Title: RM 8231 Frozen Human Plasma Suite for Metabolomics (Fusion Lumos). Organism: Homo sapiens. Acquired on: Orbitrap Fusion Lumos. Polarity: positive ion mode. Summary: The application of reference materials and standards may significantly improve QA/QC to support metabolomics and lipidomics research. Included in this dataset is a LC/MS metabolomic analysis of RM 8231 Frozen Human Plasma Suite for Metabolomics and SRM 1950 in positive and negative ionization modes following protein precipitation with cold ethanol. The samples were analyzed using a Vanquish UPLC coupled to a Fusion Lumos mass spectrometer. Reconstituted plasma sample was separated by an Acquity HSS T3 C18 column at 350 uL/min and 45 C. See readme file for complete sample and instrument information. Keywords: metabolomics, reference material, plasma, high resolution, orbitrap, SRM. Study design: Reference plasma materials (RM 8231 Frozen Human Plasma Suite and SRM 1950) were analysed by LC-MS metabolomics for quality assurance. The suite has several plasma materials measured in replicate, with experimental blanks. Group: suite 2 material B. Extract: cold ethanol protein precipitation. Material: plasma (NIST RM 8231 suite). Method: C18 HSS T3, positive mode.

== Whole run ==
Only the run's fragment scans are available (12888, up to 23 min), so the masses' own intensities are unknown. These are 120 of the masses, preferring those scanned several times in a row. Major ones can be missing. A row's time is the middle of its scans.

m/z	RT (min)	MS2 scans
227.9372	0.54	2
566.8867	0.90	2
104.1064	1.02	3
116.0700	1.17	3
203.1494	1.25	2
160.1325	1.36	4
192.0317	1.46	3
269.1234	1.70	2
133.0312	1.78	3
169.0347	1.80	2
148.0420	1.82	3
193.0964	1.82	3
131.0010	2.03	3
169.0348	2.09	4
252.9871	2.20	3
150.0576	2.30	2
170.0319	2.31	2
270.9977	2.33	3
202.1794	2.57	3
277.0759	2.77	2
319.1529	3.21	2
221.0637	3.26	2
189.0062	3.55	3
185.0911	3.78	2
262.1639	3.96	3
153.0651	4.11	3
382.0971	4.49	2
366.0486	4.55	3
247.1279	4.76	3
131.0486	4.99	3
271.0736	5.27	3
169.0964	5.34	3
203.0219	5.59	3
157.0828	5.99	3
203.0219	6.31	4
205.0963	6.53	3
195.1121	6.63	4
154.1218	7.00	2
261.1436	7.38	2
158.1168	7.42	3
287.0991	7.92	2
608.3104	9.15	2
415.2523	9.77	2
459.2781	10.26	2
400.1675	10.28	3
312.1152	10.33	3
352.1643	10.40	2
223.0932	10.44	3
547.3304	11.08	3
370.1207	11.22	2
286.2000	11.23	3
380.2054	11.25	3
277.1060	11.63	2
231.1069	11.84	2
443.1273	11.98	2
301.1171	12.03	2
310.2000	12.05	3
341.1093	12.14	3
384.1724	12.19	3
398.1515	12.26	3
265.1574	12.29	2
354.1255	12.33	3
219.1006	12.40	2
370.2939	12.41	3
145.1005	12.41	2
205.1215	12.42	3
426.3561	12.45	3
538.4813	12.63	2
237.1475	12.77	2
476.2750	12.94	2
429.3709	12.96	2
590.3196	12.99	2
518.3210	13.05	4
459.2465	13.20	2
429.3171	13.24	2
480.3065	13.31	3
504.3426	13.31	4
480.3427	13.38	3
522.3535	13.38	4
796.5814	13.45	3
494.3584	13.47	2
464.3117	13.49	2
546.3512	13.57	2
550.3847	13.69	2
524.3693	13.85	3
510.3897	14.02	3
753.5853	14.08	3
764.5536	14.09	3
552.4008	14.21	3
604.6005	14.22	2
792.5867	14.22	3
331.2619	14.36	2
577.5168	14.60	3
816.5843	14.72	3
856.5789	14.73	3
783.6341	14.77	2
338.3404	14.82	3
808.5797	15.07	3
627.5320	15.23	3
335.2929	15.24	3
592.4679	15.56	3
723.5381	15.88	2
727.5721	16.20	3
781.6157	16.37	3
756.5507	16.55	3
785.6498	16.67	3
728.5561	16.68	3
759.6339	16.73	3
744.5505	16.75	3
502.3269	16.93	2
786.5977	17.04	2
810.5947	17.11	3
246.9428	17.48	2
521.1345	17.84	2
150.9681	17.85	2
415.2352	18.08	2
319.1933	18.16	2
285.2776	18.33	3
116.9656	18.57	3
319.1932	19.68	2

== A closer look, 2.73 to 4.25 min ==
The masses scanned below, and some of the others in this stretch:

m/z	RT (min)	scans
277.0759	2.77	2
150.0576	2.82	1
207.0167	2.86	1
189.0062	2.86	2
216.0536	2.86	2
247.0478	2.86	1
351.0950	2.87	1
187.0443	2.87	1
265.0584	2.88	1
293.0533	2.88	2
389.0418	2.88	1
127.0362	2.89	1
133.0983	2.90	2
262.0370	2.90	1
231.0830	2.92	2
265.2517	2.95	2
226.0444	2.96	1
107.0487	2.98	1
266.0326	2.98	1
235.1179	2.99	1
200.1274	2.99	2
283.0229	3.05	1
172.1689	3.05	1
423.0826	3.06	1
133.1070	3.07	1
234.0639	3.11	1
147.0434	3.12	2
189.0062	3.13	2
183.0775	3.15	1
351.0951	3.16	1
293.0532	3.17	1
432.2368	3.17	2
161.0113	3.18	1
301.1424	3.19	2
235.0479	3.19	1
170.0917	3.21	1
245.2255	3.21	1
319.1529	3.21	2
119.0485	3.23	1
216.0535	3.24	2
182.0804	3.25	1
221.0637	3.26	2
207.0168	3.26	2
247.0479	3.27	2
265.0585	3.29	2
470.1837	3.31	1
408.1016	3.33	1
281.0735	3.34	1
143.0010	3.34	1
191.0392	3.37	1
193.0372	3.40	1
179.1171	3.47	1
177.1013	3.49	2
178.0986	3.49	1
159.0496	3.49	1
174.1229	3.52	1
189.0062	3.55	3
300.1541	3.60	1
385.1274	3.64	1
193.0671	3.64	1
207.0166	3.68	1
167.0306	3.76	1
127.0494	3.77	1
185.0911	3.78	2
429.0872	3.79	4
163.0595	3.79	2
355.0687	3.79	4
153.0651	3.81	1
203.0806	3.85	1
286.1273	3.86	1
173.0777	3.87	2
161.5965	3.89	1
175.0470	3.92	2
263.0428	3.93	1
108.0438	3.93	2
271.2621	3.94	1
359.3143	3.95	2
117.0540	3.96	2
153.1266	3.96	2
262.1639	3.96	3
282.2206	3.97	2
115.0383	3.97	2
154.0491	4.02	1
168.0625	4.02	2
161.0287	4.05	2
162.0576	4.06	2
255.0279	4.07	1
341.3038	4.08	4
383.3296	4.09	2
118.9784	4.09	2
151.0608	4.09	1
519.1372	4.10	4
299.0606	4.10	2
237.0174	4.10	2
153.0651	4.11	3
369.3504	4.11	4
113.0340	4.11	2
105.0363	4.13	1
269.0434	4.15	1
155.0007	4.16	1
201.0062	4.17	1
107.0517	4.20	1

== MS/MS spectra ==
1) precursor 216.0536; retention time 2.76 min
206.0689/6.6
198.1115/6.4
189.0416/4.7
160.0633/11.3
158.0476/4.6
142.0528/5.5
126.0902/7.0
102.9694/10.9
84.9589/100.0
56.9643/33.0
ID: Reads as calcium adduct ion (CaC7H14NO4+).

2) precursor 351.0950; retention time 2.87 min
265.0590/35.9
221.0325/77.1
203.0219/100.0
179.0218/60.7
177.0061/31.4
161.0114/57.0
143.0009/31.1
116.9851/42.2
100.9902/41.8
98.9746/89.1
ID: Reads as calcium adduct ion (CaC12H23O9+).

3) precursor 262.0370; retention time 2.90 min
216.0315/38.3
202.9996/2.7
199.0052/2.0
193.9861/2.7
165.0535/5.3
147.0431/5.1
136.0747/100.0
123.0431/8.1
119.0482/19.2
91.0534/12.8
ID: [M+H]+ of C9H11NO6S, probably tyrosine O-sulfate, NC(Cc1ccc(OS(=O)(=O)O)cc1)C(=O)O. Class: Carboxylic acids and derivatives.
Assigned peaks:
216.0315 C8H10NO4S+
165.0535 C9H9O3+
136.0747 C8H10NO+ tyrosine immonium
123.0431 C7H7O2+
119.0482 C8H7O+
91.0534 C7H7+ benzyl/tropylium
Chance of each structure for C9H11NO6S [M+H]+:
tyrosine O-sulfate, NC(Cc1ccc(OS(=O)(=O)O)cc1)C(=O)O: 77%
other: 23%

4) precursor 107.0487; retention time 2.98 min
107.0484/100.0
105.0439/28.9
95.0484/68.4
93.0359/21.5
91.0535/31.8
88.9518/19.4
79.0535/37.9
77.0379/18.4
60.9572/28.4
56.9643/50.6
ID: The ion is C7H7O+.

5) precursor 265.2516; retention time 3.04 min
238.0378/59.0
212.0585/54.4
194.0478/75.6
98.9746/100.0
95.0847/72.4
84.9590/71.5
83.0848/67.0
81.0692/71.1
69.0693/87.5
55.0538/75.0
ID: The ion is C18H33O+.
Assigned peaks:
95.0847 C7H11+
83.0848 C6H11+
81.0692 C6H9+
69.0693 C5H9+
55.0538 C4H7+

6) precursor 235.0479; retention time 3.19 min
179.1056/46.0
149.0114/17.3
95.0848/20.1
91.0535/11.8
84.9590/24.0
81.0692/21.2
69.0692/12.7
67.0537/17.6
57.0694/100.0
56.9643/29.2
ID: Small ions: 81.0692 C6H9+, 69.0692 C5H9+, 67.0537 C5H7+, 57.0694 C4H9+. Formula: undetermined. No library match.

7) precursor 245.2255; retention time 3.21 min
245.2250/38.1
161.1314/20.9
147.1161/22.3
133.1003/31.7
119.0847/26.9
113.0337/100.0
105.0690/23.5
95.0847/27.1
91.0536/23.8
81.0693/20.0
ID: The ion is C18H29+.
Assigned peaks:
245.2250 precursor
161.1314 C12H17+
147.1161 C11H15+
133.1003 C10H13+
119.0847 C9H11+
105.0690 C8H9+
95.0847 C7H11+
91.0536 C7H7+
81.0693 C6H9+
Chance of each structure for C18H30O [M+H-H2O]+:
octadeca-6,10,12,15-tetraen-9-ol, CCC=CCC=CC=CC(O)CC=CCCCCC: 11%
octadeca-7,9,12,15-tetraen-6-ol, CCC=CCC=CCC=CC=CC(O)CCCCC: 10%
octadeca-4,6,9,12-tetraen-3-ol, CCCCCC=CCC=CCC=CC=CC(O)CC: 4%
other: 75%

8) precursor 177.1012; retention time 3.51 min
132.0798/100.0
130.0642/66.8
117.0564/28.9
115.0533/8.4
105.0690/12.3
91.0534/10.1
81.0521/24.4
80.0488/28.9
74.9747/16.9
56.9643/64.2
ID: The ion is C10H13N2O+.
Assigned peaks:
132.0798 C9H10N+
130.0642 C9H8N+
117.0564 C8H7N+•
115.0533 C9H7+
105.0690 C8H9+
91.0534 C7H7+
80.0488 C5H6N+
Chance of each structure for C10H12N2O [M+H]+:
N-Formylnornicotine, O=CN1CCCC1c1cccnc1: 11%
other: 89%

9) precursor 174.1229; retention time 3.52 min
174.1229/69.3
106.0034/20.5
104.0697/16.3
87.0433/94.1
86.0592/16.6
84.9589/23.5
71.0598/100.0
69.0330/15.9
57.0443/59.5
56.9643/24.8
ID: Likely formula C7H15N3O2 ([M+H]+, ion C7H16N3O2+).
Assigned peaks:
174.1229 precursor
104.0697 C4H10NO2+
87.0433 C4H7O2+
86.0592 C4H8NO+
71.0598 C3H7N2+
69.0330 C4H5O+
57.0443 C2H5N2+
Chance of each structure for C7H15N3O2 [M+H]+:
CN=C(NC)NCCCC(=O)O (in silico): 21%
other: 79%

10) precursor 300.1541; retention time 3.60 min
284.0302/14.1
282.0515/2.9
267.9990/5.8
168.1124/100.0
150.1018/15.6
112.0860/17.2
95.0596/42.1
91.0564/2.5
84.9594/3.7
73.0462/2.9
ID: Likely formula C13H21N3O5 ([M+H]+, ion C13H22N3O5+).
Assigned peaks:
168.1124 C8H14N3O+
150.1018 C8H12N3+
112.0860 C5H10N3+
95.0596 C5H7N2+
Chance of each structure for C13H21N3O5 [M+H]+:
CCC(=O)NCCc1cn(C2OC(CO)C(O)C2O)cn1: 35%
other: 65%

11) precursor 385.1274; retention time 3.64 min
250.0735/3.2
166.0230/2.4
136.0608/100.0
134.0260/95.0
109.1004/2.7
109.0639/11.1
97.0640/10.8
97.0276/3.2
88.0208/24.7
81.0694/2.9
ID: [M+H]+ of S-adenosylhomocysteine (C14H20N6O5S); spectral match. Nc1ncnc2c1ncn2C1OC(CSCCC(N)C(=O)O)C(O)C1O.
Assigned peaks:
136.0608 C5H6N5+ protonated adenine
134.0260 C4H8NO2S+ (*SCCC(N)C(=O)O)
97.0276 C5H5O2+
88.0208 C3H6NS+

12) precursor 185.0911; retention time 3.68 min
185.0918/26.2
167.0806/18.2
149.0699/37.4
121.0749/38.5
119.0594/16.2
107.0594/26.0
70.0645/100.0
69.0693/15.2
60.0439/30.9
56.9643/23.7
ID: Likely formula C8H12N2O3 ([M+H]+, ion C8H13N2O3+).
Assigned peaks:
185.0918 precursor
167.0806 C8H11N2O2+
149.0699 C8H9N2O+
121.0749 C7H9N2+
119.0594 C7H7N2+
107.0594 C6H7N2+
70.0645 C4H8N+
69.0693 C5H9+
60.0439 C2H6NO+
Chance of each structure for C8H12N2O3 [M+H]+:
O=C1NC(CO)C(=O)N2CCCC12: 41%
O=C1C(CO)NC(=O)N2CCCC12: 3%
other: 56%

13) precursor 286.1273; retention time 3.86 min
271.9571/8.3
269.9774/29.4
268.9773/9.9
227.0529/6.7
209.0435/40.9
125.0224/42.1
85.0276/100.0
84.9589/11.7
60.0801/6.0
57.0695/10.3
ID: The ion is C13H20NO6+.
Assigned peaks:
227.0529 C10H11O6+
209.0435 C10H9O5+
125.0224 C6H5O3+
85.0276 C4H5O2+
60.0801 C3H10N+
57.0695 C4H9+

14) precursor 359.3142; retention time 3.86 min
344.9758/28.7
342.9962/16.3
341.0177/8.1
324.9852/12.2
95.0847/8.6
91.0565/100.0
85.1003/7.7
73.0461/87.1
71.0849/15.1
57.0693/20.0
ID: The ion is C21H43O4+. Much of the strong signal is not assigned to this ion.

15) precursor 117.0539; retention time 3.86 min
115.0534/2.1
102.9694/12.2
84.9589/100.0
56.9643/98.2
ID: Tentative composition C5H9O3+. This spectrum alone may not be enough to confirm it. Much of the strong signal is not assigned to this ion.

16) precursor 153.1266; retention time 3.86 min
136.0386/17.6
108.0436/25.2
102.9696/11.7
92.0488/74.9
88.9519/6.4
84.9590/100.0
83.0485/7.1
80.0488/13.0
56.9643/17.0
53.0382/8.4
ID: Tentative composition C10H17O+. This scan alone may not settle the call. Much of the strong signal is not assigned to this ion.

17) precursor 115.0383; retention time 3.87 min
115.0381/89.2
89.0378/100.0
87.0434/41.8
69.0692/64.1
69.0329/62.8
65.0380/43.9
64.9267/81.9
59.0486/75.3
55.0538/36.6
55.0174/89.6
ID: Precursor loses CO to 87.0434, CH2O2 to 69.0329, C2H4O2 to 55.0174. Small ions: 87.0434 C4H7O2+, 69.0329 C4H5O+, 65.0380 C5H5+, 59.0486 C3H7O+, 55.0538 C4H7+, 55.0174 C3H3O+. Formula: undetermined. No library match.

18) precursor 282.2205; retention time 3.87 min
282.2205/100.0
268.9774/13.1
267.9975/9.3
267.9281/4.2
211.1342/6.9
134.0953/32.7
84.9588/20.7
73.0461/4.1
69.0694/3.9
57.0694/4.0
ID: The ion is C20H28N+.

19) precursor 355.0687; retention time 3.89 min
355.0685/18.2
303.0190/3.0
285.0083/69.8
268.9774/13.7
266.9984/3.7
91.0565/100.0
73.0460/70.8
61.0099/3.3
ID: Likely siloxane background ion.

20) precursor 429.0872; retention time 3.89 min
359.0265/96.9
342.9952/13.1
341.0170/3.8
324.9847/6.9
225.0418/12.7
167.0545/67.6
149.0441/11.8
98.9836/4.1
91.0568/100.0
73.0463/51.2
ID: Likely siloxane background ion.

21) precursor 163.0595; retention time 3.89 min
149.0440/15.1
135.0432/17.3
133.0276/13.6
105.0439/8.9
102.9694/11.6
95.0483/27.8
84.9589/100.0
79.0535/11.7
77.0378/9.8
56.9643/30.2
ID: Tentative composition C6H11O5+. Much of the strong signal is not assigned to this ion.

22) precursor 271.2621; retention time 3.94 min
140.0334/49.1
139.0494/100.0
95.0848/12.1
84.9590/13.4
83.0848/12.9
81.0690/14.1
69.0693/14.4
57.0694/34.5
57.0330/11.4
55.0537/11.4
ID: Likely formula C17H34O2 ([M+H]+, ion C17H35O2+). Much of the strong signal is not assigned to this ion.

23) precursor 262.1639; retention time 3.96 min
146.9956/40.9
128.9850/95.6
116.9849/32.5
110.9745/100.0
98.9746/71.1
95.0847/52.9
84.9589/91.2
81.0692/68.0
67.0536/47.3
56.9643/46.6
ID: The ion is C12H24NO5+. This scan alone may not settle the call. Much of the strong signal is not assigned to this ion.

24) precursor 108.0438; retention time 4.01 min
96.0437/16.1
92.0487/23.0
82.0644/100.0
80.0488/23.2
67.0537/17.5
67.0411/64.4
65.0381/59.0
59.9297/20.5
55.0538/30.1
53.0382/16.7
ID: The ion is C6H6NO+. This scan alone may not settle the call.

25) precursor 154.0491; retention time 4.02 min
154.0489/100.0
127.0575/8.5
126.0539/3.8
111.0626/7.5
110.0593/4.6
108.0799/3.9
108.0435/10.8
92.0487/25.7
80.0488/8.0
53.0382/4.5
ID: Likely formula C7H7NO3 ([M+H]+, ion C7H8NO3+).
Assigned peaks:
154.0489 precursor
126.0539 C6H8NO2+
110.0593 C6H8NO+
108.0435 C6H6NO+
92.0487 C6H6N+
80.0488 C5H6N+
53.0382 C4H5+
Chance of each structure for C7H7NO3 [M+H]+:
5-Aminosalicylic acid, Nc1ccc(O)c(C(=O)O)c1: 19%
5-methyl-4-oxo-1H-pyridine-3-carboxylic acid, Cc1c[nH]cc(C(=O)O)c1=O: 5%
6-hydroxy-5-iminocyclohexa-1,3-diene-1-carboxylic acid, N=C1C=CC=C(C(=O)O)C1O: 3%
other: 73%

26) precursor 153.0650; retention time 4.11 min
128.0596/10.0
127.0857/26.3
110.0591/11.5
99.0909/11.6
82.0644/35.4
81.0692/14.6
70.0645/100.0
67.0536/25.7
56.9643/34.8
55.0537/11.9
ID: The ion is C7H9N2O2+.
Assigned peaks:
110.0591 C6H8NO+
82.0644 C5H8N+
81.0692 C6H9+
70.0645 C4H8N+
67.0536 C5H7+
55.0537 C4H7+

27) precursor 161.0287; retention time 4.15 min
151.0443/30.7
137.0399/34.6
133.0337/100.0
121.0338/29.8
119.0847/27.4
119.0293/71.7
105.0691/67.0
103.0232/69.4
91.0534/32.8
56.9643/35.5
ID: Precursor loses CO to 133.0337. Formula: undetermined. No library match.

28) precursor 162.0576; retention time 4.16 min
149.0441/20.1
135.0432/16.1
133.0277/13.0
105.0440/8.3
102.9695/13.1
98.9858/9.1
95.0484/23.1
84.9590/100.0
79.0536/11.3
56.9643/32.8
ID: The ion is C6H12NO2S+. This scan alone may not settle the call. Much of the strong signal is not assigned to this ion.

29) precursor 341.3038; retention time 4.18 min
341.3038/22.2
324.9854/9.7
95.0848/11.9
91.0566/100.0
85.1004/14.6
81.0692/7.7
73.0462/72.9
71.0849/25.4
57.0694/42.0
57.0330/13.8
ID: The ion is C21H41O3+. This scan alone may not settle the call. Much of the strong signal is not assigned to this ion.

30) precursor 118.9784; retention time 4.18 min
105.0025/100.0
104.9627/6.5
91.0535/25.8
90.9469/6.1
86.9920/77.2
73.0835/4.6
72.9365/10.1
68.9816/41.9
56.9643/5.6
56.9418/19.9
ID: Reads as iron adduct ion (FeC2H7O2+).

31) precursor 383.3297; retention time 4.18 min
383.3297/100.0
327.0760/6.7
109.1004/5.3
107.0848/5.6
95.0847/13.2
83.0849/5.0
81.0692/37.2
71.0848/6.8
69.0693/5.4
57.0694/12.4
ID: [M+H]+ of C27H42O; a weak lead is 3,5-cholestadien-7-one, CC(C)CCCC(C)C1CCC2C3C(=O)C=C4C=CCCC4(C)C3CCC12C or something close to it. Class: Steroids and steroid derivatives.
Assigned peaks:
383.3297 precursor
109.1004 C8H13+
107.0848 C8H11+
95.0847 C7H11+
83.0849 C6H11+
81.0692 C6H9+
71.0848 C5H11+
69.0693 C5H9+
57.0694 C4H9+
Chance of each structure for C27H42O [M+H]+:
3,5-cholestadien-7-one, CC(C)CCCC(C)C1CCC2C3C(=O)C=C4C=CCCC4(C)C3CCC12C: 41%
CC(C)CCCC(C)C1CCC2C3=CC=C4CC(=O)CCC4(C)C3CCC21C: 20%
CC(C)CCCC(C)C1CCC2C3=CC(=O)C4CC=CCC4(C)C3CCC21C: 6%
other: 33%

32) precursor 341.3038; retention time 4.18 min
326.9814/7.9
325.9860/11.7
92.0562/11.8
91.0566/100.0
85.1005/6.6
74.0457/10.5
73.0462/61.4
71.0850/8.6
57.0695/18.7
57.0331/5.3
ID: The ion is C21H41O3+. This scan alone may not settle the call. Much of the strong signal is not assigned to this ion.

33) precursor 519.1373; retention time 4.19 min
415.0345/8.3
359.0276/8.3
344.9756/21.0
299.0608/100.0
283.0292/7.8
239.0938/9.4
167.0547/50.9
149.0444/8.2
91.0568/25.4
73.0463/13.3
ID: Likely siloxane background ion.

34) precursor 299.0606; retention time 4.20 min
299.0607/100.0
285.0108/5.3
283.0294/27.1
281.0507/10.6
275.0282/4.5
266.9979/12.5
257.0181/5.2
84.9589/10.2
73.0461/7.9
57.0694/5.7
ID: Small ions: 57.0694 C4H9+. Formula: undetermined. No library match.

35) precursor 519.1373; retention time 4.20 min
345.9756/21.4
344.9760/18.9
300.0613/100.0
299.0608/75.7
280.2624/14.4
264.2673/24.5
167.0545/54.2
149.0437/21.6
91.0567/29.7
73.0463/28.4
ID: Likely siloxane background ion. This scan alone may not settle the call.

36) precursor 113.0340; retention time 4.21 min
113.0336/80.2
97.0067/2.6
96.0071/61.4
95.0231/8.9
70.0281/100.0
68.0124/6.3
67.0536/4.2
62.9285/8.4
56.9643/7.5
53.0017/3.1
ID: [M+H]+ of C4H4N2O2; best candidate, uncertain: Uracil, O=c1cc[nH]c(=O)[nH]1.
Assigned peaks:
113.0336 precursor
96.0071 C4H2NO2+
95.0231 C4H3N2O+
70.0281 C3H4NO+
68.0124 C3H2NO+
Chance of each structure for C4H4N2O2 [M+H]+:
Uracil, O=c1cc[nH]c(=O)[nH]1: 61%
other: 39%

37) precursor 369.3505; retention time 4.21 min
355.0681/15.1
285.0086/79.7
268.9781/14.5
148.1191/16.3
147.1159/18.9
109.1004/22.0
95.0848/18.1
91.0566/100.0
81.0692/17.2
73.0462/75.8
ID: The ion is C27H45+. This scan alone may not settle the call. Much of the strong signal is not assigned to this ion.

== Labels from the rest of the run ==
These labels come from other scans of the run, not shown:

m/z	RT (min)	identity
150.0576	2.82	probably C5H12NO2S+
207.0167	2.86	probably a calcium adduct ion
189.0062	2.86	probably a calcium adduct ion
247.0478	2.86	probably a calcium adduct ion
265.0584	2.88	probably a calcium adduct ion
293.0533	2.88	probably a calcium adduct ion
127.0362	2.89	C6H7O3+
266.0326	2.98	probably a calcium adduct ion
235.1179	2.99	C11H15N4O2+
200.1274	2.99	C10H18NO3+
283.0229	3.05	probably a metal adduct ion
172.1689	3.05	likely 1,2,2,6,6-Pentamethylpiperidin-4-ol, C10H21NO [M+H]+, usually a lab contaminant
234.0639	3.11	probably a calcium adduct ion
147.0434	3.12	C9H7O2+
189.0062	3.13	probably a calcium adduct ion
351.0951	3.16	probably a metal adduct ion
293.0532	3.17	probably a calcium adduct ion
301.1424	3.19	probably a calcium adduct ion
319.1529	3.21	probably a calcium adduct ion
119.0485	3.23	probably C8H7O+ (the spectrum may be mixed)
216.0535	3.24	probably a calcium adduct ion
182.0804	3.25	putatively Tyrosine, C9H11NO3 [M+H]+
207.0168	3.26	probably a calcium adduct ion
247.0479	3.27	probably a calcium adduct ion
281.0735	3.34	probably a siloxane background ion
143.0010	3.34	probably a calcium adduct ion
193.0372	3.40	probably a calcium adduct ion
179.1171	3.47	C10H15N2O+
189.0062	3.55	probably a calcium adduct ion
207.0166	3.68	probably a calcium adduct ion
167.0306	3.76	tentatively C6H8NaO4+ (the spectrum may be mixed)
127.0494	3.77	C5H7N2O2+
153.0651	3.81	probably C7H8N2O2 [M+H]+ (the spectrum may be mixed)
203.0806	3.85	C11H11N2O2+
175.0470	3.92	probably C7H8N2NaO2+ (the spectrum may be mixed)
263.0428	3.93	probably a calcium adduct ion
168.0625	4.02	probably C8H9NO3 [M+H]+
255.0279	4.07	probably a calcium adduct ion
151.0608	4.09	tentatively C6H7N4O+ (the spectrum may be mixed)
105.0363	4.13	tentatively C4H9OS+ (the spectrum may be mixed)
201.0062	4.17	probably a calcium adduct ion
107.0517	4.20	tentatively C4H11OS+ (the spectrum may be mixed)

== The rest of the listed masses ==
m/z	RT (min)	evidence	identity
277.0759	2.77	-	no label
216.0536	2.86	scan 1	probably a calcium adduct ion
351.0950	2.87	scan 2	probably a calcium adduct ion
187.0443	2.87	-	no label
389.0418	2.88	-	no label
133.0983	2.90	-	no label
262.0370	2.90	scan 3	likely tyrosine O-sulfate, C9H11NO6S [M+H]+
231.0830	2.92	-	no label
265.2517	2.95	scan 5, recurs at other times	C18H33O+ (perhaps background, or a peak's tail)
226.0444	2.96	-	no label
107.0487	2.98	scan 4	probably C7H7O+
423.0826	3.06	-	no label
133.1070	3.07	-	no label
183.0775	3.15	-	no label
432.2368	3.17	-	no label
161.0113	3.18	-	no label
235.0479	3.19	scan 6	no label
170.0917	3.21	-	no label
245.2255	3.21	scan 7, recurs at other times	C18H29+ (perhaps background, or a peak's tail)
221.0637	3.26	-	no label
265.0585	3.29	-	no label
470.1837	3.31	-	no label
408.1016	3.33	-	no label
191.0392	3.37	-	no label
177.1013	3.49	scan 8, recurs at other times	C10H13N2O+ (perhaps background, or a peak's tail)
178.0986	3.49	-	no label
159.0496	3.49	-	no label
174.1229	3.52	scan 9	probably C7H15N3O2 [M+H]+
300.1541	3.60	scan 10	probably C13H21N3O5 [M+H]+
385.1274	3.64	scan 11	putatively S-adenosylhomocysteine, C14H20N6O5S [M+H]+
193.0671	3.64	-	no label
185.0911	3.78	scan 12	probably C8H12N2O3 [M+H]+
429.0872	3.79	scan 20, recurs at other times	probably a siloxane background ion (perhaps background, or a peak's tail)
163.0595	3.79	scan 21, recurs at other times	tentatively C6H11O5+ (the spectrum may be mixed) (perhaps background, or a peak's tail)
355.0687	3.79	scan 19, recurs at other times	probably a siloxane background ion (perhaps background, or a peak's tail)
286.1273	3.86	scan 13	C13H20NO6+
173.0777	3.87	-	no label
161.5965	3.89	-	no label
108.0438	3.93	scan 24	probably C6H6NO+
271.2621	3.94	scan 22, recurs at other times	probably C17H34O2 [M+H]+ (the spectrum may be mixed) (perhaps background, or a peak's tail)
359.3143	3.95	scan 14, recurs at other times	probably C21H43O4+ (the spectrum may be mixed) (perhaps background, or a peak's tail)
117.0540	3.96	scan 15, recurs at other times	tentatively C5H9O3+ (the spectrum may be mixed) (perhaps background, or a peak's tail)
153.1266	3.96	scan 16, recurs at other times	tentatively C10H17O+ (the spectrum may be mixed) (perhaps background, or a peak's tail)
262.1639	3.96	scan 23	probably C12H24NO5+ (the spectrum may be mixed)
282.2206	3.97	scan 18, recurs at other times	probably C20H28N+ (perhaps background, or a peak's tail)
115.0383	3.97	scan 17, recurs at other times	no label (perhaps background, or a peak's tail)
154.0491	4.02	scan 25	probably C7H7NO3 [M+H]+
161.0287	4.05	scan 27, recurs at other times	no label (perhaps background, or a peak's tail)
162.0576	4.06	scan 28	probably C6H12NO2S+ (the spectrum may be mixed)
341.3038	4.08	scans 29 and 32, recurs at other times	probably C21H41O3+ (the spectrum may be mixed) (perhaps background, or a peak's tail)
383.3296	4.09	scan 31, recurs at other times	tentatively 3,5-cholestadien-7-one or an isomer, C27H42O [M+H]+ (perhaps background, or a peak's tail)
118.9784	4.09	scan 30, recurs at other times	probably an iron adduct ion (perhaps background, or a peak's tail)
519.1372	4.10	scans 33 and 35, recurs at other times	probably a siloxane background ion (perhaps background, or a peak's tail)
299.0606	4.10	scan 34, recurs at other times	no label (perhaps background, or a peak's tail)
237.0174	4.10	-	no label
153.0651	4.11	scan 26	C7H9N2O2+
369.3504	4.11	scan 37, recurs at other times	probably C27H45+ (the spectrum may be mixed) (perhaps background, or a peak's tail)
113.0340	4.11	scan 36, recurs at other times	tentatively Uracil, C4H4N2O2 [M+H]+ (perhaps background, or a peak's tail)
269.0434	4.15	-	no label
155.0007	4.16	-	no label